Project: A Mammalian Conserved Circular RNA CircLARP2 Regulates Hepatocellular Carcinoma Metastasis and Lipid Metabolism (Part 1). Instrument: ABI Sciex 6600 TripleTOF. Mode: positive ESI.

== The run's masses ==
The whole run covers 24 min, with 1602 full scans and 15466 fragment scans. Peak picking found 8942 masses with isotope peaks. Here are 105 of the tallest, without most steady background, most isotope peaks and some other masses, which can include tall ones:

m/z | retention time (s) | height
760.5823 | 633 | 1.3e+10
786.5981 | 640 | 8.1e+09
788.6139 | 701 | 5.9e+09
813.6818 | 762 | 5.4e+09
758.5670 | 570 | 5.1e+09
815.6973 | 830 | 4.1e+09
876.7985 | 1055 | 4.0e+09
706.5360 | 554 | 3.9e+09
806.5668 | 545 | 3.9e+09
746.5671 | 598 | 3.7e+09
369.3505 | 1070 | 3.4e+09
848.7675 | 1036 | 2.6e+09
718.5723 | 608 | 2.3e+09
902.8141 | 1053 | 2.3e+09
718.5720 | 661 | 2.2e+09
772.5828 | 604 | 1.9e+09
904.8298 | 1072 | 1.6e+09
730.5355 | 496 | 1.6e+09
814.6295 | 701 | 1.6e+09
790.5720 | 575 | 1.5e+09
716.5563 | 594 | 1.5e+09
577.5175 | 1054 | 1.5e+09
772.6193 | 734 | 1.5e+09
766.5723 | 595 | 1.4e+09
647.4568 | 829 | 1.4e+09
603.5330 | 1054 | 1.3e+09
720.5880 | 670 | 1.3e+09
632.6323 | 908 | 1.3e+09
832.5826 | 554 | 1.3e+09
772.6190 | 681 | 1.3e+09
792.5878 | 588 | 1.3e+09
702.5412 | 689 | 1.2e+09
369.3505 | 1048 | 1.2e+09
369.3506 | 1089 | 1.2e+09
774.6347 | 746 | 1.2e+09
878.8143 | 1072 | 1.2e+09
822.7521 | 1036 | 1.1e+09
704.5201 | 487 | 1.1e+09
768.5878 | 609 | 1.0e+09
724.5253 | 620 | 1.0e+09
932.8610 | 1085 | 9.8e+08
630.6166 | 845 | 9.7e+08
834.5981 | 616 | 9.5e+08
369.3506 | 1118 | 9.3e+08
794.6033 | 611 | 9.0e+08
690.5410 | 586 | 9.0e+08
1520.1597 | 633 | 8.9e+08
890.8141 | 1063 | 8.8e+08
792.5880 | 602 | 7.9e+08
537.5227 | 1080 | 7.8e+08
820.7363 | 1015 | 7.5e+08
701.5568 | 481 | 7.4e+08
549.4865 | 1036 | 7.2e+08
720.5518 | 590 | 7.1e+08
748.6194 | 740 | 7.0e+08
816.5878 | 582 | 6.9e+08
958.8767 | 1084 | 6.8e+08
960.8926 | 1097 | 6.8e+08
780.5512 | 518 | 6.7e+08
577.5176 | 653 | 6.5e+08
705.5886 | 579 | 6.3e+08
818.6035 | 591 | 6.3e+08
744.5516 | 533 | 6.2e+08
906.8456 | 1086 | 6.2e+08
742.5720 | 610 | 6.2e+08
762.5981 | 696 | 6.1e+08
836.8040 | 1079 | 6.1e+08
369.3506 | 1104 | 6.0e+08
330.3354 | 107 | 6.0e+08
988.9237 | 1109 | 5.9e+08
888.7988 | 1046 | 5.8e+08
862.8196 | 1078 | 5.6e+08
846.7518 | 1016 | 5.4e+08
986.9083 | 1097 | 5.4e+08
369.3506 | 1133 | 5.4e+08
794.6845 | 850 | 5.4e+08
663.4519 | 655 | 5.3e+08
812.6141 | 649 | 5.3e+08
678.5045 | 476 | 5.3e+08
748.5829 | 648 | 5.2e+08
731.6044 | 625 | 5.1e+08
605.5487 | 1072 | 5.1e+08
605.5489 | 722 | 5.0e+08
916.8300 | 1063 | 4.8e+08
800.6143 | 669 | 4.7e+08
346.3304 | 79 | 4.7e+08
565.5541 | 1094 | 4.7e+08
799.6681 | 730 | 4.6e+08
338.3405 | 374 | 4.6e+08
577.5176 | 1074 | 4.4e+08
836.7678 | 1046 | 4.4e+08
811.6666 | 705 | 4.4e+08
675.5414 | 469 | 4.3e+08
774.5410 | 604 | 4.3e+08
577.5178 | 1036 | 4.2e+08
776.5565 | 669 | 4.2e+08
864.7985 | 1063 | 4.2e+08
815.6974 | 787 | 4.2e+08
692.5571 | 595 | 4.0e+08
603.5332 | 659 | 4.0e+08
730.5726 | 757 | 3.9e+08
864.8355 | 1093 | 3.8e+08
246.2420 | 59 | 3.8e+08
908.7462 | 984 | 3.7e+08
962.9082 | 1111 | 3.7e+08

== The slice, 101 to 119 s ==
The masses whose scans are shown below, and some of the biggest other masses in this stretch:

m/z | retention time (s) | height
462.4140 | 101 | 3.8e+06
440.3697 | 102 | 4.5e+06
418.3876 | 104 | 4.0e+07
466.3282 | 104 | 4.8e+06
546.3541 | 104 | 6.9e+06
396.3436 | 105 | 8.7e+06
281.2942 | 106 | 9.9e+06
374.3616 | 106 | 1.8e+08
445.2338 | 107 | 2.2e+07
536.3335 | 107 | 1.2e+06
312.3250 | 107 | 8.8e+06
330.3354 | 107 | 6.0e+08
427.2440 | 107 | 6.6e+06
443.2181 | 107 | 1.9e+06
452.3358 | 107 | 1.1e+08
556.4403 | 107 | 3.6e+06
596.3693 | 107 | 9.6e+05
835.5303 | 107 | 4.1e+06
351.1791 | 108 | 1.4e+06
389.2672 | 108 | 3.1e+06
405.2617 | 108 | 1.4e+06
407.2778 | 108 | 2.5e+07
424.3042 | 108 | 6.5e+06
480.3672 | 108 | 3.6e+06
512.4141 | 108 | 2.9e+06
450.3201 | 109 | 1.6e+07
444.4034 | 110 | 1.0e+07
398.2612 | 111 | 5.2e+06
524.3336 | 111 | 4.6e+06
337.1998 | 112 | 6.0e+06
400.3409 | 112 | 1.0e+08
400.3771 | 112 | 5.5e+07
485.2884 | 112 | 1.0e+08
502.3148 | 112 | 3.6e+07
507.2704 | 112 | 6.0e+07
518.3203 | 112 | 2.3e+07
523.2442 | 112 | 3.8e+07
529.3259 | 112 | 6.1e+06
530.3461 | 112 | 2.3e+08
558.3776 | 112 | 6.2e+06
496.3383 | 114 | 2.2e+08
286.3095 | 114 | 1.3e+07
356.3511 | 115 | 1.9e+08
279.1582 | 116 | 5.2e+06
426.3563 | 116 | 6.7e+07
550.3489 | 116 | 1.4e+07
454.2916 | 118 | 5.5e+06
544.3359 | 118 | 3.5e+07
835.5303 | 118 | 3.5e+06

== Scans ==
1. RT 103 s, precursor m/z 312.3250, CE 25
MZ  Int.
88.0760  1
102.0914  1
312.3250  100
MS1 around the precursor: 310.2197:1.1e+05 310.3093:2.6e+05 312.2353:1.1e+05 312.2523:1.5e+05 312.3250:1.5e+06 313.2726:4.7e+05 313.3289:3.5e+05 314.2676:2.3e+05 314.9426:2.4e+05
Ion C20H42NO+, likely [M+H]+ of C20H41NO; structure open. Confidence 0.82.
Structure candidates for C20H41NO [M+H]+, most likely first:
10% 4-hexadecylmorpholine, CCCCCCCCCCCCCCCCN1CCOCC1
9% Icosanamide, CCCCCCCCCCCCCCCCCCCC(N)=O
81% other

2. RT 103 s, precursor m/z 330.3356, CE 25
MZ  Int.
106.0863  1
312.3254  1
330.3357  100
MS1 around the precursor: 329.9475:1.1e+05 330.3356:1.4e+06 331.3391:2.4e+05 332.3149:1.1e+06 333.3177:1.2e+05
Losses from the precursor: H2O to 312.3254. Composition C20H44NO2+; not identified further. Confidence 1.00.

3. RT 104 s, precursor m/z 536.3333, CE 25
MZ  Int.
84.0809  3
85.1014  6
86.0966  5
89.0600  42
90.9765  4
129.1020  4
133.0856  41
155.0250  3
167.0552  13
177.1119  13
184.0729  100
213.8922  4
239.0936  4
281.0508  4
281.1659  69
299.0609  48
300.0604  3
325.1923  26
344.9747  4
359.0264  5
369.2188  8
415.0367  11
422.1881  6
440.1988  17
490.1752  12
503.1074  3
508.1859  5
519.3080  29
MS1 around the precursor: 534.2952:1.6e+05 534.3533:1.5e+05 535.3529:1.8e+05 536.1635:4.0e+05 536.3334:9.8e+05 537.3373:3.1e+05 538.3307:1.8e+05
Losses from the precursor: NH3 to 519.3080. Ion C26H51NO8P+, likely [M+H]+ of C26H50NO8P; structure open. Confidence 0.82. Likely class: Glycerophospholipids. This scan alone may not settle the call.

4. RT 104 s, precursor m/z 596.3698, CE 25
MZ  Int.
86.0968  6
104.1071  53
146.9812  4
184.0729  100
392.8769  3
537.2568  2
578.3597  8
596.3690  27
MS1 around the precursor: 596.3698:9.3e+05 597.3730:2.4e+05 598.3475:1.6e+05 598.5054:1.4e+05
A weak lead: LPC 24:6, C32H54NO7P, [M+H]+. Confidence 0.57.

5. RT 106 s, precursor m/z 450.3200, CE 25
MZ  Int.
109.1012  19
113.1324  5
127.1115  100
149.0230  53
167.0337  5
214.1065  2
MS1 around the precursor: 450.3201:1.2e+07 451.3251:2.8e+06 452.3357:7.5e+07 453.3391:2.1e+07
Best ion formula, uncertain: C26H44NO5+. Confidence 0.82. Likely class: Benzene and substituted derivatives.

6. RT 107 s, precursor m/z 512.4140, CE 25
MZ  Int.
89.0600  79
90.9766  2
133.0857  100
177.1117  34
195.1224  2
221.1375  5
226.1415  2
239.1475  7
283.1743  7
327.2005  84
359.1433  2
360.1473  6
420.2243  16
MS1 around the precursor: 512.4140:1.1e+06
Ion C26H58NO8+, likely [M+NH4]+ of C26H54O8; structure open. Confidence 0.94. Likely class: Organooxygen compounds.

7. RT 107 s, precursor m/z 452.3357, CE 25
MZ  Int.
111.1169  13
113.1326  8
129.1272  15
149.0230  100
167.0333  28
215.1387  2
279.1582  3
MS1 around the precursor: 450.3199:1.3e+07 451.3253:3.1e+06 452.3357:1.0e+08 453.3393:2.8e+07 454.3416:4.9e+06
Ion C26H46NO5+, likely [M+NH4]+ of C26H42O5; structure open. Confidence 0.97. Likely class: Benzene and substituted derivatives.

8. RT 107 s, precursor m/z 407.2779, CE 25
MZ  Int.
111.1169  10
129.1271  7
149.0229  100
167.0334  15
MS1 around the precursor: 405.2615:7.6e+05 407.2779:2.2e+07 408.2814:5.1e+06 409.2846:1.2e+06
Ion C24H39O5+, likely [M+H]+ of C24H38O5; structure open. Confidence 0.99. Likely class: Benzene and substituted derivatives.
Structure candidates for C24H38O5 [M+H]+, most likely first:
5% CCCCC(CC)COC(=O)c1ccccc1C(=O)OCC(CC)CC(O)CC
5% CCCCCCCCOC(=O)c1ccccc1C(=O)OCCCCCCCCO (in silico)
90% other

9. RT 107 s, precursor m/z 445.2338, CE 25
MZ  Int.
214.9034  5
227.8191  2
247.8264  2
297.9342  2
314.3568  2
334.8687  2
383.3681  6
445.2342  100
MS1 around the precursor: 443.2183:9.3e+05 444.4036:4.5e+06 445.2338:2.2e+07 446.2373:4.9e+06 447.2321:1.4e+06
Elutes with scan 8, and together they fit one molecule, C24H38O5, as [M+H]+ there and [M+K]+ here. The ion is then C24H38KO5+.

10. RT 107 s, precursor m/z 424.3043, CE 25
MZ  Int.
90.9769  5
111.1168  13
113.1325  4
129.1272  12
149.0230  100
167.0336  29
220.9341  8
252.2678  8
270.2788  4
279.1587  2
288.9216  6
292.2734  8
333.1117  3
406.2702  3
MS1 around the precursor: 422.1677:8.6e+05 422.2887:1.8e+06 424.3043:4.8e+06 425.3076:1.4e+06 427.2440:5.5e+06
Elutes with scan 8, and together they fit one molecule, C24H38O5, as [M+H]+ there and [M+NH4]+ here. The ion is then C24H42NO5+.

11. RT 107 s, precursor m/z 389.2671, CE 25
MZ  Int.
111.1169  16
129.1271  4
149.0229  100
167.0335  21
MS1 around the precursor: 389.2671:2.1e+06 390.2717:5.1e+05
Comes out with scan 8, and together they fit one molecule, C24H38O5, as [M+H]+ there and [M+H-H2O]+ here. So this ion is probably C24H37O4+.
Structure candidates for C24H36O4 [M+H]+, most likely first:
8% 2-O-(2-cyclohexylethyl) 1-O-octyl benzene-1,2-dicarboxylate, CCCCCCCCOC(=O)c1ccccc1C(=O)OCCC1CCCCC1
6% 2-O-(2-ethylcyclohexyl) 1-O-octyl benzene-1,2-dicarboxylate, CCCCCCCCOC(=O)c1ccccc1C(=O)OC1CCCCC1CC
6% CCCCC(CC)COC(=O)c1ccccc1C(=O)OCCC1CCCCC1
80% other

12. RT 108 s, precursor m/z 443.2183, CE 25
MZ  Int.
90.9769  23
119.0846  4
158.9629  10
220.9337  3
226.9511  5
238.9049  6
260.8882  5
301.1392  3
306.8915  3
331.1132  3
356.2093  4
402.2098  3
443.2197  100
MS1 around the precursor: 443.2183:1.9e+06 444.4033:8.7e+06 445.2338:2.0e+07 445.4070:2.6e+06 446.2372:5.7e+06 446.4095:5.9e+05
Composition C24H36KO5+; not identified further. This ion alone may not settle the call.

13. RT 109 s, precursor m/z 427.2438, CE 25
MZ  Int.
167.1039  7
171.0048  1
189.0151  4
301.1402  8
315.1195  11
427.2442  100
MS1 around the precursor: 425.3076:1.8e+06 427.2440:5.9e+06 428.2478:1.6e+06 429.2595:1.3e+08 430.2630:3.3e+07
Appears at about the same time as scan 12, and the two masses fit one molecule, C24H36O5, as [M+K]+ there and [M+Na]+ here. So this ion is probably C24H36NaO5+.
Structure candidates for C24H36O5 [M+Na]+, most likely first:
8% CCCCC(CC)COC(=O)c1ccccc1C(=O)OCC(CC)CCC(C)=O (in silico)
5% 2-O-octanoyl 1-O-octyl benzene-1,2-dicarboxylate, CCCCCCCCOC(=O)c1ccccc1C(=O)OC(=O)CCCCCCC
87% other

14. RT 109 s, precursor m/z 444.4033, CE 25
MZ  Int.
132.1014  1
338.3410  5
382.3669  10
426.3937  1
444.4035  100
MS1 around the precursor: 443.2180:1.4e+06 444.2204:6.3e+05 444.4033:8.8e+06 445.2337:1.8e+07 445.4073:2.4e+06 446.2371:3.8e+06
Composition C26H54NO4+; not identified further. Confidence 0.99.
Structure candidates for C26H53NO4 [M+H]+, most likely first:
17% CCCCCCCCC=CCCCCCCCCN(CCOCCO)CCOCCO
83% other

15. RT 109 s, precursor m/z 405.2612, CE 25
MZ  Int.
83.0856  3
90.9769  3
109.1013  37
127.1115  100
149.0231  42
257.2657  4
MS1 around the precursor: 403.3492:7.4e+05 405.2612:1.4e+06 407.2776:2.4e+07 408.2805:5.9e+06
Comes out with scan 13, and together they fit one molecule, C24H36O5, as [M+Na]+ there and [M+H]+ here. So this ion is probably C24H37O5+.

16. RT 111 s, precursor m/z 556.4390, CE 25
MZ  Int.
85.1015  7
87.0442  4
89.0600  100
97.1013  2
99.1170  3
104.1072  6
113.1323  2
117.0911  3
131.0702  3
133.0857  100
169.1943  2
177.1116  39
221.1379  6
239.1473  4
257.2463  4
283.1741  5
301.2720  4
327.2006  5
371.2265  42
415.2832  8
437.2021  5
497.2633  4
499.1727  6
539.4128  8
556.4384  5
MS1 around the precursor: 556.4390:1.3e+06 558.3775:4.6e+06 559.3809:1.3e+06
Composition C28H62NO9+; not identified further. Confidence 1.00. Likely class: Organooxygen compounds.

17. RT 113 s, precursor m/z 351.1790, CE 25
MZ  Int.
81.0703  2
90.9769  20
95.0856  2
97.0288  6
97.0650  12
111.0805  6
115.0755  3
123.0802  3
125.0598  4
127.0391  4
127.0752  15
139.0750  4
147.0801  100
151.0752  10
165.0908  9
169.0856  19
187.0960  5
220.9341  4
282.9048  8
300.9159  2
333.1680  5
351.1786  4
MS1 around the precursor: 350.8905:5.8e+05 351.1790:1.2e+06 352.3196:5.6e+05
Composition C19H27O6+; not identified further. Confidence 0.99.

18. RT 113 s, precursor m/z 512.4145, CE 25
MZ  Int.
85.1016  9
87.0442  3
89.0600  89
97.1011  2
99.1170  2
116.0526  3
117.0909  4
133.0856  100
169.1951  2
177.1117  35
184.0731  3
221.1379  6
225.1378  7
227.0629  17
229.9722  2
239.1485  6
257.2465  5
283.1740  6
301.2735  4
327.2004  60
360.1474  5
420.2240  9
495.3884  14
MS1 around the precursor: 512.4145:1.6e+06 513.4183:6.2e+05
Level 3: related to the [M+NH4]+ ion of Polidocanol, CCCCCCCCCCCCOCCOCCOCCOCCOCCOCCOCCOCCOCCO, with -C4H8O2 (-88.0524 Da). Likely C26H54O8, observed as [M+NH4]+. The scaffold is a hypothesis.

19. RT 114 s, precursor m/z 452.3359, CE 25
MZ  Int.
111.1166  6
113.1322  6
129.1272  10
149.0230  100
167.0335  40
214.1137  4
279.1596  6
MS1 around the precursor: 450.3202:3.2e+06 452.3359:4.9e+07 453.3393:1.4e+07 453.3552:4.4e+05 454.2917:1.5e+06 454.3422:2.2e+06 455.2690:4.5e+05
Ion C26H46NO5+, likely [M+NH4]+ of C26H42O5; structure open. Confidence 0.97. Likely class: Benzene and substituted derivatives.

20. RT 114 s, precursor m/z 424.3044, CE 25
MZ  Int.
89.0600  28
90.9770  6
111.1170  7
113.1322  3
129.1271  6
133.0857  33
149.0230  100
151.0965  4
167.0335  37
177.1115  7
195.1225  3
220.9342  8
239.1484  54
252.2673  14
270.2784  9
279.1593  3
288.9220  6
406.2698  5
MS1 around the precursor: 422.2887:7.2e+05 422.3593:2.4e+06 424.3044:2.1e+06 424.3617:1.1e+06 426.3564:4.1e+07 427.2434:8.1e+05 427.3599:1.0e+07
Elutes with scan 8, and together they fit one molecule, C24H38O5, as [M+H]+ there and [M+NH4]+ here. The ion is then C24H42NO5+.

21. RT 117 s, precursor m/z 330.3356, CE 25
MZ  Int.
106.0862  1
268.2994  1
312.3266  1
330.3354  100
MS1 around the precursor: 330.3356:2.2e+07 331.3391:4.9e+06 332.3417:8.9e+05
Composition C20H44NO2+; not identified further. Confidence 1.00.

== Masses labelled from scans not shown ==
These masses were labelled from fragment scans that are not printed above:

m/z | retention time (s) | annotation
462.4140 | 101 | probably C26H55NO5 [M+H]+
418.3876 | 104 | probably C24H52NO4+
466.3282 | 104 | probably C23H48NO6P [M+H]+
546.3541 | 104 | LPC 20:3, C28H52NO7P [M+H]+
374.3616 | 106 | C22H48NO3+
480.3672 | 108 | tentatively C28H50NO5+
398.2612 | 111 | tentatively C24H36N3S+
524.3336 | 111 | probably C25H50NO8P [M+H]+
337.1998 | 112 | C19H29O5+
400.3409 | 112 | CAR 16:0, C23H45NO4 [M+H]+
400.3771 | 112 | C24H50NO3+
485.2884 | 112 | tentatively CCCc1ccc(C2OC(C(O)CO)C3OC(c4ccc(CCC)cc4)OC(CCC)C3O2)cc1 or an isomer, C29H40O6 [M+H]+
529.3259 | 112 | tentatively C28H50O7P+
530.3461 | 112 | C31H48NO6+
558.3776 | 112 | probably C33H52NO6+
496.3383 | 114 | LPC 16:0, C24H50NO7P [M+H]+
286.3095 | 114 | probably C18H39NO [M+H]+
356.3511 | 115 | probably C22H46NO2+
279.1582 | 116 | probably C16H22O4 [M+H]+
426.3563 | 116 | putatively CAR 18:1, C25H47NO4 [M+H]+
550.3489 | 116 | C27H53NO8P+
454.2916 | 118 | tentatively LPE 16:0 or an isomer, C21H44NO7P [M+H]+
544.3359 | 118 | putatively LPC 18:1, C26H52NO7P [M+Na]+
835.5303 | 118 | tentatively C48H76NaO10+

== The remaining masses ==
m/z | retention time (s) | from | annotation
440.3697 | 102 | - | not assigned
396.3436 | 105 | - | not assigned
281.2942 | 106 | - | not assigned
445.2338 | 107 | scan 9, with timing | probably [M+K]+ of the molecule that gives 407.2778 (C24H38O5)
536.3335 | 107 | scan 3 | probably C26H50NO8P [M+H]+
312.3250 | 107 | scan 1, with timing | C20H42NO+, probably an in-source fragment of the molecule that gives 330.3354 (C20H44NO2+)
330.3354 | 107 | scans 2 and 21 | C20H44NO2+
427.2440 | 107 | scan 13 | probably C24H36O5 [M+Na]+
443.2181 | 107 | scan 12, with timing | probably [M+K]+ of the molecule that gives 427.2440 (C24H36O5)
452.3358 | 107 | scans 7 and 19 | probably C26H42O5 [M+NH4]+
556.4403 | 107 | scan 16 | C28H62NO9+
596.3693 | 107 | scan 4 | tentatively LPC 24:6, C32H54NO7P [M+H]+
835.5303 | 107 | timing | probably [2M+Na]+ of the molecule that gives 407.2778 (C24H38O5)
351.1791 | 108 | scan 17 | C19H27O6+
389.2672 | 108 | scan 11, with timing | probably [M+H-H2O]+ of the molecule that gives 407.2778 (C24H38O5)
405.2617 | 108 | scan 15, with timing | probably [M+H]+ of the molecule that gives 427.2440 (C24H36O5)
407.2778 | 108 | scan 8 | probably C24H38O5 [M+H]+
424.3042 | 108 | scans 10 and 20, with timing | probably [M+NH4]+ of the molecule that gives 407.2778 (C24H38O5)
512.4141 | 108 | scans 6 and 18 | probably C26H54O8 [M+NH4]+
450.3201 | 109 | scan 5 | tentatively C26H44NO5+
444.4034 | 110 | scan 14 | C26H54NO4+
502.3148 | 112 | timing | probably [M+NH4]+ of the molecule that gives 485.2884 (C29H40O6)
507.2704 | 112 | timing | probably [M+Na]+ of the molecule that gives 485.2884 (C29H40O6)
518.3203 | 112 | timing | probably [M+Na]+ of the molecule that gives 496.3383 (LPC 16:0)
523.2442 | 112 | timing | probably [M+K]+ of the molecule that gives 485.2884 (C29H40O6)

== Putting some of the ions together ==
- At 107 s, 3 masses probably come from one molecule, C24H36O5: 427.2440 [M+Na]+, 405.2617 [M+H]+ and 443.2181 [M+K]+.
- At 108 s, 5 masses probably come from one molecule, C24H38O5: 407.2778 [M+H]+, 424.3042 [M+NH4]+, 445.2338 [M+K]+, 389.2672 [M+H-H2O]+ and 835.5303 [2M+Na]+.
- At 112 s, 4 masses probably come from one molecule, tentatively CCCc1ccc(C2OC(C(O)CO)C3OC(c4ccc(CCC)cc4)OC(CCC)C3O2)cc1 or an isomer (C29H40O6): 485.2884 [M+H]+, 507.2704 [M+Na]+, 502.3148 [M+NH4]+ and 523.2442 [M+K]+.
- At 114 s, 2 masses probably come from one molecule, LPC 16:0 (C24H50NO7P): 496.3383 [M+H]+ and 518.3203 [M+Na]+.